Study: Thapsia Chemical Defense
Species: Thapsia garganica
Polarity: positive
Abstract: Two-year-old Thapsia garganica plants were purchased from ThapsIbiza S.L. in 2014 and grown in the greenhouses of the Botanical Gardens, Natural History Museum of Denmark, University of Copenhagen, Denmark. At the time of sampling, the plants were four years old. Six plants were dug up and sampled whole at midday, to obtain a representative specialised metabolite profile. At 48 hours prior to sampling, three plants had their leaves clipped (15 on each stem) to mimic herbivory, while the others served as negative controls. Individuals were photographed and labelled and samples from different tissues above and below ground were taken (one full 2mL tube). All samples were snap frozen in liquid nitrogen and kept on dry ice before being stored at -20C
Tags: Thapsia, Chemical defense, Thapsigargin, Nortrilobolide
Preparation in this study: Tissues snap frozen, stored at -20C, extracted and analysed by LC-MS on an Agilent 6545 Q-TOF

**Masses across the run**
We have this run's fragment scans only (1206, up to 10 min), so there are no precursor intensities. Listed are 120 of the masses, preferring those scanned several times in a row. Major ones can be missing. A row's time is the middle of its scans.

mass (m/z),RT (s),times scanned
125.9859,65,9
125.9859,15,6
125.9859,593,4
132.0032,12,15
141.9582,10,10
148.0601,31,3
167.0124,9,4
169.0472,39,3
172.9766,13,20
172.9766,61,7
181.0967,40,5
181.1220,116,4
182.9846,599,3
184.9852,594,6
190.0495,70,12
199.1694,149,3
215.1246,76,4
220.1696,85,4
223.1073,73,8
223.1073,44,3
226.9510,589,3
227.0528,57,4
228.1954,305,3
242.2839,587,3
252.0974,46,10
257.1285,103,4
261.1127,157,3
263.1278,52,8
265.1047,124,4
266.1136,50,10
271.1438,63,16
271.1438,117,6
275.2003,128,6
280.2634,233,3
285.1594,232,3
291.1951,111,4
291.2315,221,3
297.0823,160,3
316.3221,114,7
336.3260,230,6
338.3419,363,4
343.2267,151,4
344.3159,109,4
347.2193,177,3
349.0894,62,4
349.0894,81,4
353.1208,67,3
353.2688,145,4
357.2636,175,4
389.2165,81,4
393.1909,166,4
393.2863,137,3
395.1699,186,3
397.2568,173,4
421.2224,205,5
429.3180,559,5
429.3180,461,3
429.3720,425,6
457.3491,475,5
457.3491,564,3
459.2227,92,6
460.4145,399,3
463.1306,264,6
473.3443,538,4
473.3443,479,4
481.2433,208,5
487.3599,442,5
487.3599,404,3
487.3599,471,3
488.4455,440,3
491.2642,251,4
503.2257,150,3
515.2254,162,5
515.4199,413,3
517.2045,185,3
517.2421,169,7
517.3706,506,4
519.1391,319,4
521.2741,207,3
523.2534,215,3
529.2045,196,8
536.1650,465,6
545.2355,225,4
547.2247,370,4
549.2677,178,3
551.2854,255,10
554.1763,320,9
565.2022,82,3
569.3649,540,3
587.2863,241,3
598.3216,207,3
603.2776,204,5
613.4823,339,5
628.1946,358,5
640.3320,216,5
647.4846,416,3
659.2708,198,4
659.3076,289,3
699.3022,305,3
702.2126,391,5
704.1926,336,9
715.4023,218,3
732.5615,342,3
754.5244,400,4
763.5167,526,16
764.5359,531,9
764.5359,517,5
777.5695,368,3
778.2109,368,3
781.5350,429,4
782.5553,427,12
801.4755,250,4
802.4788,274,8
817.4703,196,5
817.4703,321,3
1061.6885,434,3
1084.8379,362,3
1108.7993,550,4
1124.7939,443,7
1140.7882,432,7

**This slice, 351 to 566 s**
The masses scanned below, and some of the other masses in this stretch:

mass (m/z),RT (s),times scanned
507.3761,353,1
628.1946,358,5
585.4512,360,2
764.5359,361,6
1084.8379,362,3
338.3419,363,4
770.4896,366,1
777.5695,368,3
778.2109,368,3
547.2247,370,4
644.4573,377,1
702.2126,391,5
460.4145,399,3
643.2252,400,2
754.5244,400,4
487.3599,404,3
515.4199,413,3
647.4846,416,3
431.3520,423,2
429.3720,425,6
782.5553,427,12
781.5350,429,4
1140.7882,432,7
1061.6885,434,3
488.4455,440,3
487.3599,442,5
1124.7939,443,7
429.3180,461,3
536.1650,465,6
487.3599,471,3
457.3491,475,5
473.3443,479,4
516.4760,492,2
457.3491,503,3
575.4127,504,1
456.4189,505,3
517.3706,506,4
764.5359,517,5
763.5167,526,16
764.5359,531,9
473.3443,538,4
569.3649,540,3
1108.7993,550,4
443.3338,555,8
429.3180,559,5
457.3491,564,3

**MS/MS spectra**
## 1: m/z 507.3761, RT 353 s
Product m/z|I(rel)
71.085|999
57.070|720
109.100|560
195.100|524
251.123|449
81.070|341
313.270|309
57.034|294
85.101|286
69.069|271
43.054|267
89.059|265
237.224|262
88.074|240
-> Fragments with one fitting formula: 89.059 C4H9O2+, 85.101 C6H13+, 81.070 C6H9+, 71.085 C5H11+, 69.069 C5H9+, 57.070 C4H9+, 57.034 C3H5O+, 43.054 C3H7+. Commonly read as 89.059 (polyethylene glycol unit), though other structures fit.

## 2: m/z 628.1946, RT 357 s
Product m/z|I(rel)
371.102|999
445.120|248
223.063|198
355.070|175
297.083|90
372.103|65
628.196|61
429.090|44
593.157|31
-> Likely siloxane background ion. (p = 0.95)

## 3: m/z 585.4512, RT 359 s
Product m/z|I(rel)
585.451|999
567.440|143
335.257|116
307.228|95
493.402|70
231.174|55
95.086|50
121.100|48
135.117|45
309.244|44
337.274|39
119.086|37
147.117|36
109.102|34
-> Composition C37H61O5+; not identified further. (p = 0.99). Likely class: Glycerolipids.
Peak formulas, by exact mass: 95.086 = C7H11+; 109.102 = C8H13+; 119.086 = C9H11+; 121.100 = C9H13+; 135.117 = C10H15+; 147.117 = C11H15+; 231.174 = C16H23O+; 307.228 = C19H31O3+; 335.257 = C21H35O3+; 337.274 = C21H37O3+; 493.402 = C34H53O2+ (C3H8O3 lost); 567.440 = C37H59O4+ (H2O lost); 585.451 = C37H61O5+ (precursor)

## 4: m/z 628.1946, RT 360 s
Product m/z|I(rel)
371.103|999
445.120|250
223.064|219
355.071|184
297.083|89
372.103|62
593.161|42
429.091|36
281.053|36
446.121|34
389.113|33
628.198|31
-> Likely siloxane background ion. (p = 0.95)

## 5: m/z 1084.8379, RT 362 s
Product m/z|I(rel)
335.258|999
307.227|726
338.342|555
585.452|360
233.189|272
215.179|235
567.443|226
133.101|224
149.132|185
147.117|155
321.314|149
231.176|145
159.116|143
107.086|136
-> Fragments with one fitting formula: 159.116 C12H15+, 149.132 C11H17+, 147.117 C11H15+, 133.101 C10H13+, 107.086 C8H11+.

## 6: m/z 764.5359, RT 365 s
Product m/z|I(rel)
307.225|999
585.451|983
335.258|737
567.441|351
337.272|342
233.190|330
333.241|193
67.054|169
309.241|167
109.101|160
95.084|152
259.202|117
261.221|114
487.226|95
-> Fragments with one fitting formula: 109.101 C8H13+, 67.054 C5H7+.

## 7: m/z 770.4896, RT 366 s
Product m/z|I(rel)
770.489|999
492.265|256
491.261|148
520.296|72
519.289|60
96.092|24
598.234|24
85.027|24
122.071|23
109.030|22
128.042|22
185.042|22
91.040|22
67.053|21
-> Not annotated.

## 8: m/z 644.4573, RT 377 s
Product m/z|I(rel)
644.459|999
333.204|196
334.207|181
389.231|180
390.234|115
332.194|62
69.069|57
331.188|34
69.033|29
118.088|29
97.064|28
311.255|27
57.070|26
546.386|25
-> Fragments with one fitting formula: 69.069 C5H9+, 57.070 C4H9+.

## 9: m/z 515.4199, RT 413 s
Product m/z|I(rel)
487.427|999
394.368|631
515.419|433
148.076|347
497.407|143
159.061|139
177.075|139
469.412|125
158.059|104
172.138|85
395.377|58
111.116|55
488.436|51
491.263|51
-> Likely formula C32H54N2O3 ([M+H]+, ion C32H55N2O3+). (p = 0.95).
Peak formulas, by exact mass: 111.116 = C8H15+; 148.076 = C9H10NO+; 158.059 = C10H8NO+; 394.368 = C25H48NO2+ (C7H7NO lost); 469.412 = C31H53N2O+ (CH2O2 lost); 487.427 = C31H55N2O2+ (CO lost); 497.407 = C32H53N2O2+ (H2O lost); 515.419 = C32H55N2O3+ (precursor)
Possible structures for C32H54N2O3 [M+H]+ (probability): CCCCCCCCCCCCCCCCCCCCCC(=O)NCCc1c[nH]c2ccc(O)c(O)c12 (in silico) (0.15); CCCCCCCCCCCCCCCCCCCCCC(=O)NCCc1c[nH]c2cc(O)c(O)cc12 (in silico) (0.05); other (0.80)

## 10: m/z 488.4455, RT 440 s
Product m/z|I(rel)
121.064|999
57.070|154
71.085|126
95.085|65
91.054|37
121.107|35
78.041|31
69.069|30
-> Composition C32H58NO2+; not identified further. (p = 1.00).
Peak formulas, by exact mass: 57.070 = C4H9+; 71.085 = C5H11+; 95.085 = C7H11+; 121.064 = C8H9O+

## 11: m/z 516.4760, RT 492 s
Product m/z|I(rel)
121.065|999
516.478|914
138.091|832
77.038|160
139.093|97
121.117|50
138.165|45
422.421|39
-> [M+H]+ of C34H61NO2; a weak lead is N-[2-(4-hydroxyphenyl)ethyl]hexacosanamide, CCCCCCCCCCCCCCCCCCCCCCCCCC(=O)NCCc1ccc(O)cc1 or something close to it. (p = 0.55). Likely class: Phenols.
Peak formulas, by exact mass: 77.038 = C6H5+; 121.065 = C8H9O+; 138.091 = C8H12NO+; 516.478 = C34H62NO2+ (precursor)

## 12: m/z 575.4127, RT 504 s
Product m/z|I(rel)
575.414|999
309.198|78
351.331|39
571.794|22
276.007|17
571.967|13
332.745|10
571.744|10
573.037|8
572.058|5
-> Best ion formula, uncertain: C29H60NaO9+. This ion alone may not settle the call.

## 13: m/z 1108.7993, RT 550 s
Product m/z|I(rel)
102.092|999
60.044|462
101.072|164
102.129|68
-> Fragments with one fitting formula: 102.092 C5H12NO+, 101.072 C4H9N2O+, 60.044 C2H6NO+.

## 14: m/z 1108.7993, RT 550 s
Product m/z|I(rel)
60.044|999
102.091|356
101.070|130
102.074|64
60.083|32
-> Fragments with one fitting formula: 101.070 C4H9N2O+, 60.044 C2H6NO+.

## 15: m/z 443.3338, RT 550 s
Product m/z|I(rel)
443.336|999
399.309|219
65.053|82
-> Best ion formula, uncertain: C23H48NaO6+. A better scan would help confirm this.

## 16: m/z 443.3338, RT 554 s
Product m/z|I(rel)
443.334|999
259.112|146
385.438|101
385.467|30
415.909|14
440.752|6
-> Best ion formula, uncertain: C23H48NaO6+. A better scan would help confirm this.

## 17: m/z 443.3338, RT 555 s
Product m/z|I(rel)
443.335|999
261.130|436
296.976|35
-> Best ion formula, uncertain: C23H48NaO6+. (p = 0.71). Likely class: Organooxygen compounds.
Peak formulas, by exact mass: 261.130 = C10H22NaO6+ (C13H26 lost); 443.335 = C23H48NaO6+ (precursor)
Possible structures for C23H48O6 [M+Na]+ (probability): 2-[2-[2-[2-(2-tridecoxyethoxy)ethoxy]ethoxy]ethoxy]ethanol, CCCCCCCCCCCCCOCCOCCOCCOCCOCCO (0.28); CC(C)CCCCCCCCCCOCCOCCOCCOCCOCCO (0.04); other (0.68)

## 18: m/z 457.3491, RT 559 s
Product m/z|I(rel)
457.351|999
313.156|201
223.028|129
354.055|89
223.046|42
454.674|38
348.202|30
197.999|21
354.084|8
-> Best ion formula, uncertain: C24H50NaO6+. A better scan would help confirm this.

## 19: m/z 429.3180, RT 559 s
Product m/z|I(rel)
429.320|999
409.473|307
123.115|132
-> Best ion formula, uncertain: C22H46NaO6+. A better scan would help confirm this.

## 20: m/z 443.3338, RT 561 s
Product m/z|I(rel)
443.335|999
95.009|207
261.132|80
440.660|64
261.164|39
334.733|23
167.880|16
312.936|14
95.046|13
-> Best ion formula, uncertain: C23H48NaO6+. A better scan would help confirm this. (p = 0.83).
Peak formulas, by exact mass: 95.046 = C4H8NaO+; 261.132 = C10H22NaO6+ (C13H26 lost); 443.335 = C23H48NaO6+ (precursor)
Possible structures for C23H48O6 [M+Na]+ (probability): 2-[2-[2-[2-(2-tridecoxyethoxy)ethoxy]ethoxy]ethoxy]ethanol, CCCCCCCCCCCCCOCCOCCOCCOCCOCCO (0.19); CCCCCCCCC(CCCC)OCCOCCOCCOCCOCCO (0.04); CCCCCCCC(CCCCC)OCCOCCOCCOCCOCCO (0.03); CCCCCCCCCC(CCC)OCCOCCOCCOCCOCCO (0.03); other (0.71)

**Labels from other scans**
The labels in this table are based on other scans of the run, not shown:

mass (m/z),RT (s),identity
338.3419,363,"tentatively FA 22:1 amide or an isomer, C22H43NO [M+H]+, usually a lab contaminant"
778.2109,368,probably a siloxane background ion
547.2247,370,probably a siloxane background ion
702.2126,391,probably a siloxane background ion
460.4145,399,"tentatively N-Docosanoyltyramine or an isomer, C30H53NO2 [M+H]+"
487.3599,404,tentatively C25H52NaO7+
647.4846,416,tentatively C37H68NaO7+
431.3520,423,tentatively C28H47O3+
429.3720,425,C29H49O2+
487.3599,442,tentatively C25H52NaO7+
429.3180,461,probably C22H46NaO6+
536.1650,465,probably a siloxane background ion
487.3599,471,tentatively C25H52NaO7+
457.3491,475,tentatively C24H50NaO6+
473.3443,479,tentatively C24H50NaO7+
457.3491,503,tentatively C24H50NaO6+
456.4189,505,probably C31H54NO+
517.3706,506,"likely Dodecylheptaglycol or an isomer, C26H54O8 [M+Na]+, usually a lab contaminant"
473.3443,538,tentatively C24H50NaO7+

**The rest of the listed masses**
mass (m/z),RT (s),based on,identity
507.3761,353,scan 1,unknown
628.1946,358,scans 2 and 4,probably a siloxane background ion
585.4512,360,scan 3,C37H61O5+
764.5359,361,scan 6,unknown
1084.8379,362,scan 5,unknown
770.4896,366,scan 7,unknown
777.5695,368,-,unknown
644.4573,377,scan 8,unknown
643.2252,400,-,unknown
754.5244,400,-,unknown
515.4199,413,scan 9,probably C32H54N2O3 [M+H]+
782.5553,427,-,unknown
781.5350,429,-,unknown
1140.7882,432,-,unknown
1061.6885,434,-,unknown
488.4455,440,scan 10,C32H58NO2+
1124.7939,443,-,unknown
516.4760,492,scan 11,"tentatively N-[2-(4-hydroxyphenyl)ethyl]hexacosanamide or an isomer, C34H61NO2 [M+H]+"
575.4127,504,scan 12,tentatively C29H60NaO9+
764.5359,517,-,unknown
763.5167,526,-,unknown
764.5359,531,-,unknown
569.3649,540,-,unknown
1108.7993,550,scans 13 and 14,unknown
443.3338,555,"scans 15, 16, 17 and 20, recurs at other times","tentatively C23H48NaO6+ (perhaps background, or a peak's tail)"
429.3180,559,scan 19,tentatively C22H46NaO6+
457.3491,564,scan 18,tentatively C24H50NaO6+